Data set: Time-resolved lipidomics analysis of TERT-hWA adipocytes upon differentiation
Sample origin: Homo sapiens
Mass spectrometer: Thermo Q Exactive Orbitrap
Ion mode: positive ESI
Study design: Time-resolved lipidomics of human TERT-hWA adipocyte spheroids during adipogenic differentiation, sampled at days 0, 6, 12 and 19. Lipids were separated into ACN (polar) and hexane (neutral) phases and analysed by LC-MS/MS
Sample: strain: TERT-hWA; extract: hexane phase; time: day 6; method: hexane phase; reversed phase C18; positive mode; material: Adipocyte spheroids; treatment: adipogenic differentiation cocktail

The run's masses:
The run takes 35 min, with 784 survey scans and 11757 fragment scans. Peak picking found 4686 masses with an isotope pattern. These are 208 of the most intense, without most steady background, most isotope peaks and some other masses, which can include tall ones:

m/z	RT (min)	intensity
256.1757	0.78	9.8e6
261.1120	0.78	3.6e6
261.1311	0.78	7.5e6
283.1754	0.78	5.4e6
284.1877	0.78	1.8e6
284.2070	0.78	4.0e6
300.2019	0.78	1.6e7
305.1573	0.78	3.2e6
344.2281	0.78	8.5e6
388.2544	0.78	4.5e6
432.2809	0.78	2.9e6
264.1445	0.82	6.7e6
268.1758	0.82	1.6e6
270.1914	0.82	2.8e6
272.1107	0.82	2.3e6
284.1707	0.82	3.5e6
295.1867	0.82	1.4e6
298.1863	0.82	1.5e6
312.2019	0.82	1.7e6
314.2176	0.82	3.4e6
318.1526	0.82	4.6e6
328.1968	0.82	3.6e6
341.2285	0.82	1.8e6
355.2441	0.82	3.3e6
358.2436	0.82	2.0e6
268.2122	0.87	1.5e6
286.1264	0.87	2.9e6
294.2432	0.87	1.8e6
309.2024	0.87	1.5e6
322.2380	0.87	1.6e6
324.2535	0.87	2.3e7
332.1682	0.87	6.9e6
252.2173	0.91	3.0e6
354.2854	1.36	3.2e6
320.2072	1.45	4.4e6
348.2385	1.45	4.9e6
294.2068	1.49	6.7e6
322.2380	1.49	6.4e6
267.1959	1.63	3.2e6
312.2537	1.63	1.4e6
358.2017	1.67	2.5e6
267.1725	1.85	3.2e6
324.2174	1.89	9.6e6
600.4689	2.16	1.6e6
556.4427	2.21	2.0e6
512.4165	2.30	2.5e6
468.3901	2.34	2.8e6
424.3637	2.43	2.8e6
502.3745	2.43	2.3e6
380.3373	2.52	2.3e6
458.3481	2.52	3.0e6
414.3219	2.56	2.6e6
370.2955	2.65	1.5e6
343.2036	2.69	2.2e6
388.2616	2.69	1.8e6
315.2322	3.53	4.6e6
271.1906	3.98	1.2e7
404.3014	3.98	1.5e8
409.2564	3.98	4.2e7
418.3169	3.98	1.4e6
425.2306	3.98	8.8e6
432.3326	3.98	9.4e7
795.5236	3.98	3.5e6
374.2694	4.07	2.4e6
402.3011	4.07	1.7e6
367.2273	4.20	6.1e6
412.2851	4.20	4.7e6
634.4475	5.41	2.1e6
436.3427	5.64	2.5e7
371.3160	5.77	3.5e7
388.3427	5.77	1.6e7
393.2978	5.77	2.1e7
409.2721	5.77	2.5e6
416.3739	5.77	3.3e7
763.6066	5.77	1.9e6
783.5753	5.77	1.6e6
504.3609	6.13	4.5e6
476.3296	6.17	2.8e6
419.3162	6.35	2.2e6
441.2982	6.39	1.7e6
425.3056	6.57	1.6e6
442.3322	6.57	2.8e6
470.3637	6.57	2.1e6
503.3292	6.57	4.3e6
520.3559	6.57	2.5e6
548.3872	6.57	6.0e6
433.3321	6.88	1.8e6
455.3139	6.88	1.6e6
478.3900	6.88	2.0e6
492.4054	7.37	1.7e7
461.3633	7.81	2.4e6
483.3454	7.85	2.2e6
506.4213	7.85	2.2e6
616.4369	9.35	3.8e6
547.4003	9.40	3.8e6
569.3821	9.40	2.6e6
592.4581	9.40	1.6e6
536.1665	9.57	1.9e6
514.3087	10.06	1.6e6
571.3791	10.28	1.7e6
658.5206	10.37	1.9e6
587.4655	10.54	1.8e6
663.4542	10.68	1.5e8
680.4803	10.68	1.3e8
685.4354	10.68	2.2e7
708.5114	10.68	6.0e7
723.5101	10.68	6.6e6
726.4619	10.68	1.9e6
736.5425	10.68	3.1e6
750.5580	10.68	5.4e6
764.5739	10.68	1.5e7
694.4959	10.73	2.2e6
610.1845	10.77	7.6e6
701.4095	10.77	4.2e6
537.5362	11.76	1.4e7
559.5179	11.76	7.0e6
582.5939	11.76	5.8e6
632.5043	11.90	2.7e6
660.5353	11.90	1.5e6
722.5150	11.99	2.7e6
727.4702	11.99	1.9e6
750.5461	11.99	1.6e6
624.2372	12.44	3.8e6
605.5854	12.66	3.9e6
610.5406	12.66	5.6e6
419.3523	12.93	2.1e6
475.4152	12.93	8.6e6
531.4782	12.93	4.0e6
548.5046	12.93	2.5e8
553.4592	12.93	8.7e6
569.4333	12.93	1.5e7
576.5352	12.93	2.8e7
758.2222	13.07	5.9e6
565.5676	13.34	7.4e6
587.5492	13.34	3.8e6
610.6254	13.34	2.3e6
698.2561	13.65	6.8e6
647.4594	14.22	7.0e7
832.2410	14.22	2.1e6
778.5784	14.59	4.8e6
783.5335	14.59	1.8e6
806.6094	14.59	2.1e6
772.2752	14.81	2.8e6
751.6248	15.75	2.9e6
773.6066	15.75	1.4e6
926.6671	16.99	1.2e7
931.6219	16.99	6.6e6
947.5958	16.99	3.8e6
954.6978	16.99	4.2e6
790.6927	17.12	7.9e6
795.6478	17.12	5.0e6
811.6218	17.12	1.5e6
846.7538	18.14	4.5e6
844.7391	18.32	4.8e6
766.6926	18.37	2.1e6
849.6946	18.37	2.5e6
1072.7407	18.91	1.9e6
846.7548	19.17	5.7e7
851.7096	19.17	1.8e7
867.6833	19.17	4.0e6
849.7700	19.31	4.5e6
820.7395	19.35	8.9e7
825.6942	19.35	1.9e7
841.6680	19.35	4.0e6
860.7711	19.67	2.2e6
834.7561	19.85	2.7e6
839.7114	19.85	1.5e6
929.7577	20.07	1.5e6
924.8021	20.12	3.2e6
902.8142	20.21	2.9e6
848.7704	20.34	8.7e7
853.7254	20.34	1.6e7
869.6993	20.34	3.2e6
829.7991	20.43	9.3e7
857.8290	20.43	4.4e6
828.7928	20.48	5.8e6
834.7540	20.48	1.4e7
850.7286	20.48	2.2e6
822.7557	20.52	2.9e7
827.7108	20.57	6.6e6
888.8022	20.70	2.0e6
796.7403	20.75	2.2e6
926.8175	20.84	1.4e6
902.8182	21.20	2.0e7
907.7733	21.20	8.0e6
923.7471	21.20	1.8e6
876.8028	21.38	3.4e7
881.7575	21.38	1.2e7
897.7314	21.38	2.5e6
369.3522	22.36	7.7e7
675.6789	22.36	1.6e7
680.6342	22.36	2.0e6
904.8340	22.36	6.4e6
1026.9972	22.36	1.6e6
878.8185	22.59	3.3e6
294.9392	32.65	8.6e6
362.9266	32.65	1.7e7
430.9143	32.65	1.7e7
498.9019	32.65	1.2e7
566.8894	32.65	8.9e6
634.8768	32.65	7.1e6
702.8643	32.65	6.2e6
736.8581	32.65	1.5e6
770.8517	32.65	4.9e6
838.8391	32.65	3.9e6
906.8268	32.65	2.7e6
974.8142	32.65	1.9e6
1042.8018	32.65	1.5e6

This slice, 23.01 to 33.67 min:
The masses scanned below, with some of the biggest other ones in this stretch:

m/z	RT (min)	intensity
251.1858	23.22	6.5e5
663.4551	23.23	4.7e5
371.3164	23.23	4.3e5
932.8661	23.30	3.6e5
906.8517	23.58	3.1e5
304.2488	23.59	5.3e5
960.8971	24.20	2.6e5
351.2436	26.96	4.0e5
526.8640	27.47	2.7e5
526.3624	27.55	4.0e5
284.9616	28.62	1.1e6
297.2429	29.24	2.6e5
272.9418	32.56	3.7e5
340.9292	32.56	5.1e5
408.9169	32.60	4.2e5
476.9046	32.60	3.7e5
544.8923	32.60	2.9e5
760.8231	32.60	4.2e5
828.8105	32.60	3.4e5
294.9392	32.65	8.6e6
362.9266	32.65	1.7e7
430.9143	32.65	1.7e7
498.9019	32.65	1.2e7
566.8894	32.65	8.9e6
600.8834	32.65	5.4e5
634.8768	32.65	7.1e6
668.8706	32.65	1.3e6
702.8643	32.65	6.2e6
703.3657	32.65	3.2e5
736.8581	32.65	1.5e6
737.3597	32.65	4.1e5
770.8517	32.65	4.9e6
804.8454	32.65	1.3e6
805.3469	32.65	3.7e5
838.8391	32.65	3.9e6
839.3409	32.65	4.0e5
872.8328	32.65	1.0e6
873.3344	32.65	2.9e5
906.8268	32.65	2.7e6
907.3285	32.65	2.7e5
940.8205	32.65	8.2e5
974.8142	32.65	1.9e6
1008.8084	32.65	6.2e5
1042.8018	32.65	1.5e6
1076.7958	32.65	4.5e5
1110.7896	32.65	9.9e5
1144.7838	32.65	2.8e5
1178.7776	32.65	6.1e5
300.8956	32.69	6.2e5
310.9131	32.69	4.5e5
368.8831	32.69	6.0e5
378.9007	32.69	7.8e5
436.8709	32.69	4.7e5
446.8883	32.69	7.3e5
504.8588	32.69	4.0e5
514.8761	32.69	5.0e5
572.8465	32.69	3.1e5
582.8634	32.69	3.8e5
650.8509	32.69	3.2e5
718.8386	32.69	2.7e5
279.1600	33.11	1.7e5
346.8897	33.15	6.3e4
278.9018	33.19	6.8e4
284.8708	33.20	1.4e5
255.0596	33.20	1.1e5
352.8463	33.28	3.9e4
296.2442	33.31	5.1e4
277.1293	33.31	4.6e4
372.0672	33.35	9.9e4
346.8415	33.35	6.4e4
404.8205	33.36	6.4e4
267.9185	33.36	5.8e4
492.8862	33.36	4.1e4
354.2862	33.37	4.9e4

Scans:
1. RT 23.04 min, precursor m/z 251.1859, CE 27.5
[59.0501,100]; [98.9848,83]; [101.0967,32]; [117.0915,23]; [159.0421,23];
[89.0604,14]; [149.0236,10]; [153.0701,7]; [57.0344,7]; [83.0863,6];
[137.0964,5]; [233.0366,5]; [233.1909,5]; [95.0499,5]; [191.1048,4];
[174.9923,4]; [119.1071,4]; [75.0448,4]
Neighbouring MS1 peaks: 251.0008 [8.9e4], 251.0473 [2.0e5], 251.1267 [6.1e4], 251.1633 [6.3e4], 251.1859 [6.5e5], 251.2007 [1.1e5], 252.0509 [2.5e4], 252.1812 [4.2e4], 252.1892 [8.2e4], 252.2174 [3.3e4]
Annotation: C12H27O5+; most likely C12H26O5 as [M+H]+. No structure assigned.
Candidates for C12H26O5 [M+H]+, with the chance of each: Tetrapropylene glycol, CC(O)COC(C)COC(C)COC(C)CO (31%); 1-[2-[2-(2-hydroxypropoxy)propoxy]propoxy]propan-2-ol, CC(O)COCC(C)OCC(C)OCC(C)O (6%); 3-[3-[3-(3-hydroxypropoxy)propoxy]propoxy]propan-1-ol, OCCCOCCCOCCCOCCCO (5%); CC(O)COC(C)COCC(C)OCC(C)O (3%); something else (55%)
Peaks: m/z 137.0964 C9H13O+; m/z 119.1071 C6H15O2+; m/z 117.0915 C6H13O2+; m/z 101.0967 C6H13O+; m/z 95.0499 C6H7O+; m/z 89.0604 C4H9O2+; m/z 83.0863 C6H11+; m/z 59.0501 C3H7O+; m/z 57.0344 C3H5O+

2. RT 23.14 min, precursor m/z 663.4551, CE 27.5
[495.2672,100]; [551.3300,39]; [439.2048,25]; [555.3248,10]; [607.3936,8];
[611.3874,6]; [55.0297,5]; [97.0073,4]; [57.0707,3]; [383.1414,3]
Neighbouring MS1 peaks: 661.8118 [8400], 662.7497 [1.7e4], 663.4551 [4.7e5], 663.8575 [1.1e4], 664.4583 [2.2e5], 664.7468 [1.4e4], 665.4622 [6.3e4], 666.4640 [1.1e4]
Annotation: Neutral formula C42H63O4P ([M+H]+); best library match Tris(2,4-di-tert-butylphenyl)phosphate, SMILES CC(C)(C)c1ccc(OP(=O)(Oc2ccc(C(C)(C)C)cc2C(C)(C)C)Oc2ccc(C(C)(C)C)cc2C(C)(C)C)c(C(C)(C)C)c1.
Peaks: m/z 607.3936 C38H56O4P+ (loss of C4H8); m/z 551.3300 C34H48O4P+; m/z 495.2672 C30H40O4P+; m/z 439.2048 C26H32O4P+; m/z 383.1414 C22H24O4P+

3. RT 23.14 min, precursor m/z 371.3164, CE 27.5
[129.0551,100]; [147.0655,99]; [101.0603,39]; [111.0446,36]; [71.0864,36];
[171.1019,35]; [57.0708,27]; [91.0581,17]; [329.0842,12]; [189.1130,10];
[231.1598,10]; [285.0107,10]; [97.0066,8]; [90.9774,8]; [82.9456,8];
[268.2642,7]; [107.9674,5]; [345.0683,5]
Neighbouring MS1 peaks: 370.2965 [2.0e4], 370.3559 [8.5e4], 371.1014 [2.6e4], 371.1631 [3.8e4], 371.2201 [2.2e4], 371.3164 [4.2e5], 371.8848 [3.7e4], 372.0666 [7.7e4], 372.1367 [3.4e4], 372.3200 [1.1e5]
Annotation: Formula C22H42O4, ion [M+H]+. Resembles Di(2-ethylhexyl) adipate (CCCCC(CC)COC(=O)CCCCC(=O)OCC(CC)CCCC) but not peak for peak; possibly an isomer.
Peaks: m/z 147.0655 C6H11O4+; m/z 129.0551 C6H9O3+; m/z 111.0446 C6H7O2+; m/z 101.0603 C5H9O2+; m/z 71.0864 C5H11+; m/z 57.0708 C4H9+

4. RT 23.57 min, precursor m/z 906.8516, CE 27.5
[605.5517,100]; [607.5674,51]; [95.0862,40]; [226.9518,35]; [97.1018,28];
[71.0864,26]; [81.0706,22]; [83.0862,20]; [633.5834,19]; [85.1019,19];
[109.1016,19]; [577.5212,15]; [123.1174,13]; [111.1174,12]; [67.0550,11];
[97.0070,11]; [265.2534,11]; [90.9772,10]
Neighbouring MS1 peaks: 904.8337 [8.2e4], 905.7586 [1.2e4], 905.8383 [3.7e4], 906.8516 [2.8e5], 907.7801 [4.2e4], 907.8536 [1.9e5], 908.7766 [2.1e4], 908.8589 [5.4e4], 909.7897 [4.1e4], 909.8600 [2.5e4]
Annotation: Lipid: TG 54:1 (C57H108O6, [M+NH4]+).
Peaks: m/z 633.5834 C41H77O4+; m/z 607.5674 C39H75O4+; m/z 605.5517 C39H73O4+; m/z 577.5212 C37H69O4+; m/z 265.2534 C18H33O+; m/z 123.1174 C9H15+; m/z 111.1174 C8H15+; m/z 109.1016 C8H13+; m/z 97.1018 C7H13+; m/z 95.0862 C7H11+; m/z 85.1019 C6H13+; m/z 83.0862 C6H11+; m/z 81.0706 C6H9+; m/z 71.0864 C5H11+; m/z 67.0550 C5H7+

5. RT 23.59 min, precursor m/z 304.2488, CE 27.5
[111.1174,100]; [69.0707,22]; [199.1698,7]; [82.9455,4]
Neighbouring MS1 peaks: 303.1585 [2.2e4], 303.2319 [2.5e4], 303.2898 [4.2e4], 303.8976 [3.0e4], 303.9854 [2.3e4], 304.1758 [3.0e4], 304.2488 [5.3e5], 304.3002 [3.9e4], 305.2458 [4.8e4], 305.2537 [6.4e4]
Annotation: Ion formula C16H34NO4+; adduct and structure open. Likely class: Carboxylic acids and derivatives.
Peaks: m/z 199.1698 C12H23O2+; m/z 111.1174 C8H15+; m/z 69.0707 C5H9+

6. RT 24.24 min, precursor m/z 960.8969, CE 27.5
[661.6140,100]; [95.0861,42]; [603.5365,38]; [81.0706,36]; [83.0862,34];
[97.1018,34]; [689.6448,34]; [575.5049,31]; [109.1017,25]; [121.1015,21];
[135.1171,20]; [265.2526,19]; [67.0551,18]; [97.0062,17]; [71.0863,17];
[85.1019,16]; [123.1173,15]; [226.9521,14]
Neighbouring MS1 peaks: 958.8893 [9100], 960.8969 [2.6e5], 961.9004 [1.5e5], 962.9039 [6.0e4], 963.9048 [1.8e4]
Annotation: triacylglycerol; TG 58:2; C61H114O6; [M+NH4]+.
Peaks: m/z 661.6140 C43H81O4+; m/z 603.5365 C39H71O4+; m/z 575.5049 C37H67O4+; m/z 135.1171 C10H15+; m/z 123.1173 C9H15+; m/z 121.1015 C9H13+; m/z 109.1017 C8H13+; m/z 97.1018 C7H13+; m/z 95.0861 C7H11+; m/z 85.1019 C6H13+; m/z 83.0862 C6H11+; m/z 81.0706 C6H9+; m/z 71.0863 C5H11+; m/z 67.0551 C5H7+

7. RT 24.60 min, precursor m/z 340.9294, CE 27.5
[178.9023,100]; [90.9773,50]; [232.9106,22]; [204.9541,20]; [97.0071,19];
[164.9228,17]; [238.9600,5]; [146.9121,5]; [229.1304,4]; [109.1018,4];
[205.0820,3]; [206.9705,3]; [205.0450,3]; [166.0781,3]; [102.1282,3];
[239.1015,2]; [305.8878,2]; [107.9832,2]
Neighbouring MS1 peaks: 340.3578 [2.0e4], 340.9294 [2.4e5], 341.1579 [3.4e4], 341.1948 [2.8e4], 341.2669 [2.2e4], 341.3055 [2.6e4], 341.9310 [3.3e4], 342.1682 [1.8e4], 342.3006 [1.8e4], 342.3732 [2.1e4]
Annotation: Likely inorganic or metal-containing ion.

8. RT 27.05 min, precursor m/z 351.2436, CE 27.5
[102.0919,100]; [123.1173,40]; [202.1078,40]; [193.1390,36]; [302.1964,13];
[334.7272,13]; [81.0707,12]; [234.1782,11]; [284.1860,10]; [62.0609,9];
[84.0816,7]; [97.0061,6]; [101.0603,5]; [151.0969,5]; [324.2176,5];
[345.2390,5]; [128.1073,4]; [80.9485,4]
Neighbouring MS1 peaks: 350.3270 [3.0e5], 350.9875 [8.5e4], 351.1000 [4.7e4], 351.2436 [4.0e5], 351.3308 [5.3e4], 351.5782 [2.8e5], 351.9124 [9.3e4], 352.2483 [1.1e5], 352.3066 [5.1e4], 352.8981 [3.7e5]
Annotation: Small ions: 151.0969 C6H15O4+, 123.1173 C9H15+, 102.0919 C5H12NO+, 101.0603 C5H9O2+, 84.0816 C5H10N+, 81.0707 C6H9+. The spectrum may be mixed.

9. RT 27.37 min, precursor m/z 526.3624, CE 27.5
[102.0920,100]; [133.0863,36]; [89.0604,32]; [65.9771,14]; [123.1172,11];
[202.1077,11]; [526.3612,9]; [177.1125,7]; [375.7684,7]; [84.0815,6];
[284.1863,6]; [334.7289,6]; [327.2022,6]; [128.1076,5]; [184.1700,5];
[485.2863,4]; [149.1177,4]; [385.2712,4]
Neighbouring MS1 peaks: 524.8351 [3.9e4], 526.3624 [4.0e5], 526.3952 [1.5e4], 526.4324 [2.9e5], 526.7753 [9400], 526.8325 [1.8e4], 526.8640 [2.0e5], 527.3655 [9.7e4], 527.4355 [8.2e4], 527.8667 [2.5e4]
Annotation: Likely multiply charged ion. This ion alone may not settle the call.

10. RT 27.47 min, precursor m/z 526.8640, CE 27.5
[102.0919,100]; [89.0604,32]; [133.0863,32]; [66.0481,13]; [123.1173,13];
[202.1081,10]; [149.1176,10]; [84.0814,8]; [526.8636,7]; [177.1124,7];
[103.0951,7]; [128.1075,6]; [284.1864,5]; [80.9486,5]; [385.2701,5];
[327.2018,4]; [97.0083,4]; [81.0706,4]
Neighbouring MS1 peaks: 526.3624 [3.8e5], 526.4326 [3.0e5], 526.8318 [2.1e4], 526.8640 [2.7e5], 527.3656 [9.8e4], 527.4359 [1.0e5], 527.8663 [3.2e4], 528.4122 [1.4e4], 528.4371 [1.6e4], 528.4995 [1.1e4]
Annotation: Small ions: 149.1176 C7H17O3+, 133.0863 C6H13O3+, 128.1075 C7H14NO+, 123.1173 C9H15+, 102.0919 C5H12NO+, 89.0604 C4H9O2+, 84.0814 C5H10N+. The spectrum may be mixed.

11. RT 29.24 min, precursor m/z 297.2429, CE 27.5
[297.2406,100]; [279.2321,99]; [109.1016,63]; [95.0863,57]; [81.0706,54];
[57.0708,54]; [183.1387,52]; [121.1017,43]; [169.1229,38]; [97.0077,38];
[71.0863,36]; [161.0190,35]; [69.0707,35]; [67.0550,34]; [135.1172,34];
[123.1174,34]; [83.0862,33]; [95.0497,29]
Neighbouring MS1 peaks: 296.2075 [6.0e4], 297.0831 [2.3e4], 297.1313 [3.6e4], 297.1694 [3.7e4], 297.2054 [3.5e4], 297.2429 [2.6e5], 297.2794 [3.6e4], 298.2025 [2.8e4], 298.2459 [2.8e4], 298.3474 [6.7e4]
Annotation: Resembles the [M+H]+ spectrum of FA 16:1 (m/z 255.2319); the precursor differs by +C2H2O. Ion C18H33O3+, neutral C18H32O3. Treat the relationship as a lead only.
Peaks: m/z 297.2406 C18H33O3+ precursor; m/z 279.2321 C18H31O2+ (loss of H2O); m/z 183.1387 C11H19O2+; m/z 169.1229 C10H17O2+; m/z 135.1172 C10H15+; m/z 123.1174 C9H15+; m/z 121.1017 C9H13+; m/z 109.1016 C8H13+; m/z 95.0863 C7H11+; m/z 83.0862 C6H11+; m/z 81.0706 C6H9+; m/z 71.0863 C5H11+; m/z 69.0707 C5H9+; m/z 67.0550 C5H7+; m/z 57.0708 C4H9+

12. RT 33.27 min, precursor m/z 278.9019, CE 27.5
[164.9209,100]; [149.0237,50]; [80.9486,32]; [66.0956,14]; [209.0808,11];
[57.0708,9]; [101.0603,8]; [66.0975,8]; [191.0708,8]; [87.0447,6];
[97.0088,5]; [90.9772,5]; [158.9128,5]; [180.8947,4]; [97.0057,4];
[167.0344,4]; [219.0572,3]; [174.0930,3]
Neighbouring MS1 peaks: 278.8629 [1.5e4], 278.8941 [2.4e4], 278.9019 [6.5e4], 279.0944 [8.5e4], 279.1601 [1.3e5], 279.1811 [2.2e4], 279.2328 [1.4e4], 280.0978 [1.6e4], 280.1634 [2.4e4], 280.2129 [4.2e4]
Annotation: Not annotated. The spectrum may be mixed.

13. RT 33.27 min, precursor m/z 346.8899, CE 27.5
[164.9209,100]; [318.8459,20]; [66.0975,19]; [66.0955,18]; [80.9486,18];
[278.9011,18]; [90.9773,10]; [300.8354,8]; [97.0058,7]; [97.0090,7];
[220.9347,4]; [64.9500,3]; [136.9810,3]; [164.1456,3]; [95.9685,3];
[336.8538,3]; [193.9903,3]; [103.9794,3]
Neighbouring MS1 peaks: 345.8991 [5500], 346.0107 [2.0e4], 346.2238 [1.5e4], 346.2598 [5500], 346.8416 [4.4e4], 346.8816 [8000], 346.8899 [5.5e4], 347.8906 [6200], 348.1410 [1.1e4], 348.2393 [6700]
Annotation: Likely inorganic or metal-containing ion. The spectrum may be mixed.

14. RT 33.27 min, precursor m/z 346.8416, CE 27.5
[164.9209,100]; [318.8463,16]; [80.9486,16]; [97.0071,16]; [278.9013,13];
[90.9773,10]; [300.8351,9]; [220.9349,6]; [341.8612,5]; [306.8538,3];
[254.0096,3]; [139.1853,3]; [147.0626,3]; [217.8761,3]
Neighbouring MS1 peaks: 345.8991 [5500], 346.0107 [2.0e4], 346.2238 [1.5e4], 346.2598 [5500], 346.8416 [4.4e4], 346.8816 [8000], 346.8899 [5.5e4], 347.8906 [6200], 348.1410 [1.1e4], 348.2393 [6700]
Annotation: Likely inorganic or metal-containing ion. The spectrum may be mixed.

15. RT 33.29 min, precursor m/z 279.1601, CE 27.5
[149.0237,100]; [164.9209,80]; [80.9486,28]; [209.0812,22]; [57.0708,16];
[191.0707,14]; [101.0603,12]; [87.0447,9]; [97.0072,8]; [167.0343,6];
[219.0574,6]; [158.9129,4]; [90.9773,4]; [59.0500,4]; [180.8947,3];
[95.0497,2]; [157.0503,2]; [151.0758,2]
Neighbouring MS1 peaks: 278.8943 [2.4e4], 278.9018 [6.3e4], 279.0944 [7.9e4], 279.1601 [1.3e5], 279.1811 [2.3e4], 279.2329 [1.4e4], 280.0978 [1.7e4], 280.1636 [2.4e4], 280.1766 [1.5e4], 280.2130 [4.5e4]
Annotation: Ion formula probably C16H23O4+. This scan alone may not settle the call. The spectrum may be mixed.
Candidates for C16H22O4 [M+H]+, with the chance of each: Diisobutyl phthalate, CC(C)COC(=O)c1ccccc1C(=O)OCC(C)C (7%); O=C1CCC2(CC1)OOC1(O2)C2CC3CC(C2)CC1C3 (3%); something else (90%)
Peaks: m/z 209.0812 C11H13O4+ (loss of C5H10); m/z 191.0707 C11H11O3+ (loss of C5H12O); m/z 167.0343 C8H7O4+; m/z 149.0237 C8H5O3+; m/z 101.0603 C5H9O2+; m/z 87.0447 C4H7O2+; m/z 59.0500 C3H7O+; m/z 57.0708 C4H9+

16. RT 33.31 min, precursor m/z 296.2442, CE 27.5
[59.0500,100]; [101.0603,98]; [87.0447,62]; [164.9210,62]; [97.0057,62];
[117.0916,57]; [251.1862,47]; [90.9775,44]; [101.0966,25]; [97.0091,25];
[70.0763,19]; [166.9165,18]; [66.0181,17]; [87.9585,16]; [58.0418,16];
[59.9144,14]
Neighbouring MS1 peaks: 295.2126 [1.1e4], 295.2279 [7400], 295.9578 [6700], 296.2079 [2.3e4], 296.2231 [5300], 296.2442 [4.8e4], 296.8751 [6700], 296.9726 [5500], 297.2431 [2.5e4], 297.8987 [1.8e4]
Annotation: Ion formula probably C14H34NO5+. This spectrum alone may not be enough to confirm it. The spectrum may be mixed.
Candidates for C14H30O5 [M+NH4]+, with the chance of each: 1-[2-[2-[2-(2-ethoxyethoxy)ethoxy]ethoxy]ethoxy]butane, CCCCOCCOCCOCCOCCOCC (31%); something else (69%)
Peaks: m/z 251.1862 C12H27O5+ (loss of C2H7N); m/z 117.0916 C6H13O2+; m/z 101.0966 C6H13O+; m/z 101.0603 C5H9O2+; m/z 87.0447 C4H7O2+; m/z 59.0500 C3H7O+

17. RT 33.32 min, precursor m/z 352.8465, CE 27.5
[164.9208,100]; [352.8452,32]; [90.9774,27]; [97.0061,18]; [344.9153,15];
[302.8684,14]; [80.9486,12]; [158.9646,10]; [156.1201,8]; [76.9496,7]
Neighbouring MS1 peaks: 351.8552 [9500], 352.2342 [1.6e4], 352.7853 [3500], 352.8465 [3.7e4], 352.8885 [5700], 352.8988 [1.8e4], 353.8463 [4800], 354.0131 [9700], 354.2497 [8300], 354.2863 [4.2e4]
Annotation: Likely inorganic or metal-containing ion. The spectrum may be mixed.

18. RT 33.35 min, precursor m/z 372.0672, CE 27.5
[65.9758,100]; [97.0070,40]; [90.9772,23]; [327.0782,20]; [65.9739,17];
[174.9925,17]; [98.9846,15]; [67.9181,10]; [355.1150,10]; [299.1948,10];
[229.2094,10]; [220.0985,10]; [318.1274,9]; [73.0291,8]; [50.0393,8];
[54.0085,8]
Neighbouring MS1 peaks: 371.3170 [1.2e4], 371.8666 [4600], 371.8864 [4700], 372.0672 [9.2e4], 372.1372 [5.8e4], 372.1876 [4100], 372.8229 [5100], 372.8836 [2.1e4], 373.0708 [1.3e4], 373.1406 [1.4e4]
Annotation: Likely inorganic or metal-containing ion. This scan alone may not settle the call.

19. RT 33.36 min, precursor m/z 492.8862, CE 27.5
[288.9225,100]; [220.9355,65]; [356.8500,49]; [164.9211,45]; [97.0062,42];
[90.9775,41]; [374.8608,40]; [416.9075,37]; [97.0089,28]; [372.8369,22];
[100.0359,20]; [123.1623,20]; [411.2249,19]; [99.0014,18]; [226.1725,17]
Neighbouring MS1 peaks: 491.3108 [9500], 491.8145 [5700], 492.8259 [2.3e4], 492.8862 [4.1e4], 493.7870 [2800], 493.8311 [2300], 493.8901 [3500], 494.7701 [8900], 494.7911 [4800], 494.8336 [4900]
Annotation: Likely inorganic or metal-containing ion.

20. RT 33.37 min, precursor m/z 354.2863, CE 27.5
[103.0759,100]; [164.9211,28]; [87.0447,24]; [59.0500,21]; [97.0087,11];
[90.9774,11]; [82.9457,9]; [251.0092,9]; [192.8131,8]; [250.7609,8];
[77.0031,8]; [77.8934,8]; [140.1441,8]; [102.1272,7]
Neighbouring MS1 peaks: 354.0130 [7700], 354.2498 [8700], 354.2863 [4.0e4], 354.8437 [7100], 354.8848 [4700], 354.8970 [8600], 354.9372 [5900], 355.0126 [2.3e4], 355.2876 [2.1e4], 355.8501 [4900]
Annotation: Small ions: 140.1441 C9H18N+, 103.0759 C5H11O2+, 87.0447 C4H7O2+.

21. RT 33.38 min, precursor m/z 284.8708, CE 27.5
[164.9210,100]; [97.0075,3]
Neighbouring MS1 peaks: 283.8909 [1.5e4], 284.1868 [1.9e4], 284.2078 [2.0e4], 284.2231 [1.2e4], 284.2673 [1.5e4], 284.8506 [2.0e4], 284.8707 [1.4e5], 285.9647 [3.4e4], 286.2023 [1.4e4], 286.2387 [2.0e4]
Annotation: Likely inorganic or metal-containing ion.

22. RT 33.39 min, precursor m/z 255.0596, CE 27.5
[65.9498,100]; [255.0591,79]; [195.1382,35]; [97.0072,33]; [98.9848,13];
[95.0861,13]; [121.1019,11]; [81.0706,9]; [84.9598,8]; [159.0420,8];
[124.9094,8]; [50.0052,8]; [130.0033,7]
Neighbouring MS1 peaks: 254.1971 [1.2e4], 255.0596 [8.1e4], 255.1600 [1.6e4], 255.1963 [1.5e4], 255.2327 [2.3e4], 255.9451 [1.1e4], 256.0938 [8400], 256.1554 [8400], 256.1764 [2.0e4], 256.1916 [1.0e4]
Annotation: No confident match or formula.

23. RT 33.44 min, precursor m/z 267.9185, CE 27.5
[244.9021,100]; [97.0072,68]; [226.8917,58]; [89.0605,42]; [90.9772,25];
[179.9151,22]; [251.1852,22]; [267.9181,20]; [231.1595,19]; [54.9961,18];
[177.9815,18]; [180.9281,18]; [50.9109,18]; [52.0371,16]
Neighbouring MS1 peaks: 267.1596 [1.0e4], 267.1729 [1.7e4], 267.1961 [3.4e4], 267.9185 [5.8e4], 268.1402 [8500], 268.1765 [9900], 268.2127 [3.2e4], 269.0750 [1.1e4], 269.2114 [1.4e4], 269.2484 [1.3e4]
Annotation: Likely inorganic or metal-containing ion. This scan alone may not settle the call. The spectrum may be mixed.

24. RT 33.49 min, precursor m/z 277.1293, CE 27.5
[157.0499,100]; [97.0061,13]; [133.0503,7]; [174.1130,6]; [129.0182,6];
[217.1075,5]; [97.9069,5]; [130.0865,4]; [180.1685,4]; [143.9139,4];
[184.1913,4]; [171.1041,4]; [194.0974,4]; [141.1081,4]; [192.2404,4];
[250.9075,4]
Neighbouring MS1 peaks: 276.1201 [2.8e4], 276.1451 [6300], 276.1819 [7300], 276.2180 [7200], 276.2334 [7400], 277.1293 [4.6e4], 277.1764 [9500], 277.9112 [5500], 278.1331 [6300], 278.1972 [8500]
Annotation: [M+H]+ of C12H20O7, probably Triethyl citrate, CCOC(=O)CC(O)(CC(=O)OCC)C(=O)OCC. Likely class: Carboxylic acids and derivatives. This scan alone may not settle the call.
Candidates for C12H20O7 [M+H]+, with the chance of each: Triethyl citrate, CCOC(=O)CC(O)(CC(=O)OCC)C(=O)OCC (82%); something else (18%)
Peaks: m/z 217.1075 C10H17O5+ (loss of C2H4O2); m/z 157.0499 C7H9O4+; m/z 133.0503 C5H9O4+; m/z 129.0182 C5H5O4+

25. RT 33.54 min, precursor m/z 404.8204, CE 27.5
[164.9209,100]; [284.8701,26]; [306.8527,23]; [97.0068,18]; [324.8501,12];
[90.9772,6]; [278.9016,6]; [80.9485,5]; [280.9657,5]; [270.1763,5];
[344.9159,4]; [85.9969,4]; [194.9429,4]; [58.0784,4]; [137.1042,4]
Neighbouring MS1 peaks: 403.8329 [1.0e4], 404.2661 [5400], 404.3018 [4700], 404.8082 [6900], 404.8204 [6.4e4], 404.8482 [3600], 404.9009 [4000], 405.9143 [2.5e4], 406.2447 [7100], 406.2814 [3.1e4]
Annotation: Likely inorganic or metal-containing ion.

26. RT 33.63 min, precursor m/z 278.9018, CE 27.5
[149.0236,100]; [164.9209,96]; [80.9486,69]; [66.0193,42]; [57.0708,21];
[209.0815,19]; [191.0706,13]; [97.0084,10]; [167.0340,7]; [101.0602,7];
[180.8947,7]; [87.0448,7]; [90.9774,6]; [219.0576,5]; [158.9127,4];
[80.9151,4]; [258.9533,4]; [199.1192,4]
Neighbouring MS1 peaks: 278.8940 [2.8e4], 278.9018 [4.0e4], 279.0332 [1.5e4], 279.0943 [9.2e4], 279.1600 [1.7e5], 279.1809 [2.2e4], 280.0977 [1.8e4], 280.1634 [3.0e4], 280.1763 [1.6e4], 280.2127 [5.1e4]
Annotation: No confident match or formula. The spectrum may be mixed.

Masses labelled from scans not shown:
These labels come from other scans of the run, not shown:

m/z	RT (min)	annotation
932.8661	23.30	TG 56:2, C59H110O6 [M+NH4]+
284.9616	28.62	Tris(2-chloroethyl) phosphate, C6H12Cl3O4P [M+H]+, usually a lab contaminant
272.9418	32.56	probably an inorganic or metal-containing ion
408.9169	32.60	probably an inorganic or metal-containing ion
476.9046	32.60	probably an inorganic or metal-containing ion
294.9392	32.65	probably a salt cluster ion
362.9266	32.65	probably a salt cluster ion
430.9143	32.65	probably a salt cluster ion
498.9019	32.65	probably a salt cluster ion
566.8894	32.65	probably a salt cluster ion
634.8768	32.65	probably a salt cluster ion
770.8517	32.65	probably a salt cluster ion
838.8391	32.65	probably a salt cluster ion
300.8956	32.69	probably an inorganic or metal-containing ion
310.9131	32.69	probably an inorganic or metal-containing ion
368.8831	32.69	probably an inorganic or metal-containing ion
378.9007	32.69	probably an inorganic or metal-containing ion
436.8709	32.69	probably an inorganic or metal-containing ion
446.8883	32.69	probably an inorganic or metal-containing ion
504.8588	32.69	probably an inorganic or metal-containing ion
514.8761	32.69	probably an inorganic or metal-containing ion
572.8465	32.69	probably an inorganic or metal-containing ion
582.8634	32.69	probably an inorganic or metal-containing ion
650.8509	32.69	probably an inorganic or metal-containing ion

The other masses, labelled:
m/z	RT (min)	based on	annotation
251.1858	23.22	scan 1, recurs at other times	probably C12H26O5 [M+H]+ (perhaps background, or a peak's tail)
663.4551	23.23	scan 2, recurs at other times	putatively Tris(2,4-di-tert-butylphenyl)phosphate, C42H63O4P [M+H]+, usually a lab contaminant (perhaps background, or a peak's tail)
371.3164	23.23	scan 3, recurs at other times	tentatively Di(2-ethylhexyl) adipate or an isomer, C22H42O4 [M+H]+, usually a lab contaminant (perhaps background, or a peak's tail)
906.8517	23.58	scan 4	TG 54:1, C57H108O6 [M+NH4]+
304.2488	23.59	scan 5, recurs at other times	C16H34NO4+ (perhaps background, or a peak's tail)
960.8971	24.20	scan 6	TG 58:2, C61H114O6 [M+NH4]+
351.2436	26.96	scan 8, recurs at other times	unlabelled (perhaps background, or a peak's tail)
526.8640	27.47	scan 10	unlabelled
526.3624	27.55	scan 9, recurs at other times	probably a multiply charged ion (perhaps background, or a peak's tail)
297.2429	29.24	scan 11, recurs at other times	probably C18H32O3 [M+H]+ (perhaps background, or a peak's tail)
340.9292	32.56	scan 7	probably an inorganic or metal-containing ion
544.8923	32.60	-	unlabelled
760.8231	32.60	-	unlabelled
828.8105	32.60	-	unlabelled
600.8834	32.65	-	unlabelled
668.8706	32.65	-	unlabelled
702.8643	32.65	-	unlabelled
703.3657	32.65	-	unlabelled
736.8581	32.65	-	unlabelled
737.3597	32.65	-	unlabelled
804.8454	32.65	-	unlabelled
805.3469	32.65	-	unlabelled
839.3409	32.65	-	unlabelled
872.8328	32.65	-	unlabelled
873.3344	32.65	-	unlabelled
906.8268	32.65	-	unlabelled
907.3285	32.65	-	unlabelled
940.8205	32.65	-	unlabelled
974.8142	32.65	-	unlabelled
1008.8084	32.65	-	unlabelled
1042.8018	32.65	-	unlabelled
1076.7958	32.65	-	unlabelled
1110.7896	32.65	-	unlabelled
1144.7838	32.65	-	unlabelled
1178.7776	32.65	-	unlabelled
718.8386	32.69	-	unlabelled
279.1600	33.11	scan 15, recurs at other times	tentatively C16H23O4+ (the spectrum may be mixed) (perhaps background, or a peak's tail)
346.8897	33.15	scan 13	probably an inorganic or metal-containing ion
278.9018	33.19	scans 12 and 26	unlabelled
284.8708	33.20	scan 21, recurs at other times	probably an inorganic or metal-containing ion (perhaps background, or a peak's tail)
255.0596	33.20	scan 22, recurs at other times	unlabelled (perhaps background, or a peak's tail)
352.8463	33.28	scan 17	probably an inorganic or metal-containing ion
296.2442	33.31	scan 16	tentatively C14H34NO5+ (the spectrum may be mixed)
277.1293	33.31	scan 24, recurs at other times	likely Triethyl citrate, C12H20O7 [M+H]+, usually a lab contaminant (perhaps background, or a peak's tail)
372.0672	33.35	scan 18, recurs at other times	probably an inorganic or metal-containing ion (perhaps background, or a peak's tail)
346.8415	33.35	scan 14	probably an inorganic or metal-containing ion
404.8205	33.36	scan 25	probably an inorganic or metal-containing ion
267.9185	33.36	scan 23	probably an inorganic or metal-containing ion
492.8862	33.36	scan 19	probably an inorganic or metal-containing ion
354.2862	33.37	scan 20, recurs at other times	unlabelled (perhaps background, or a peak's tail)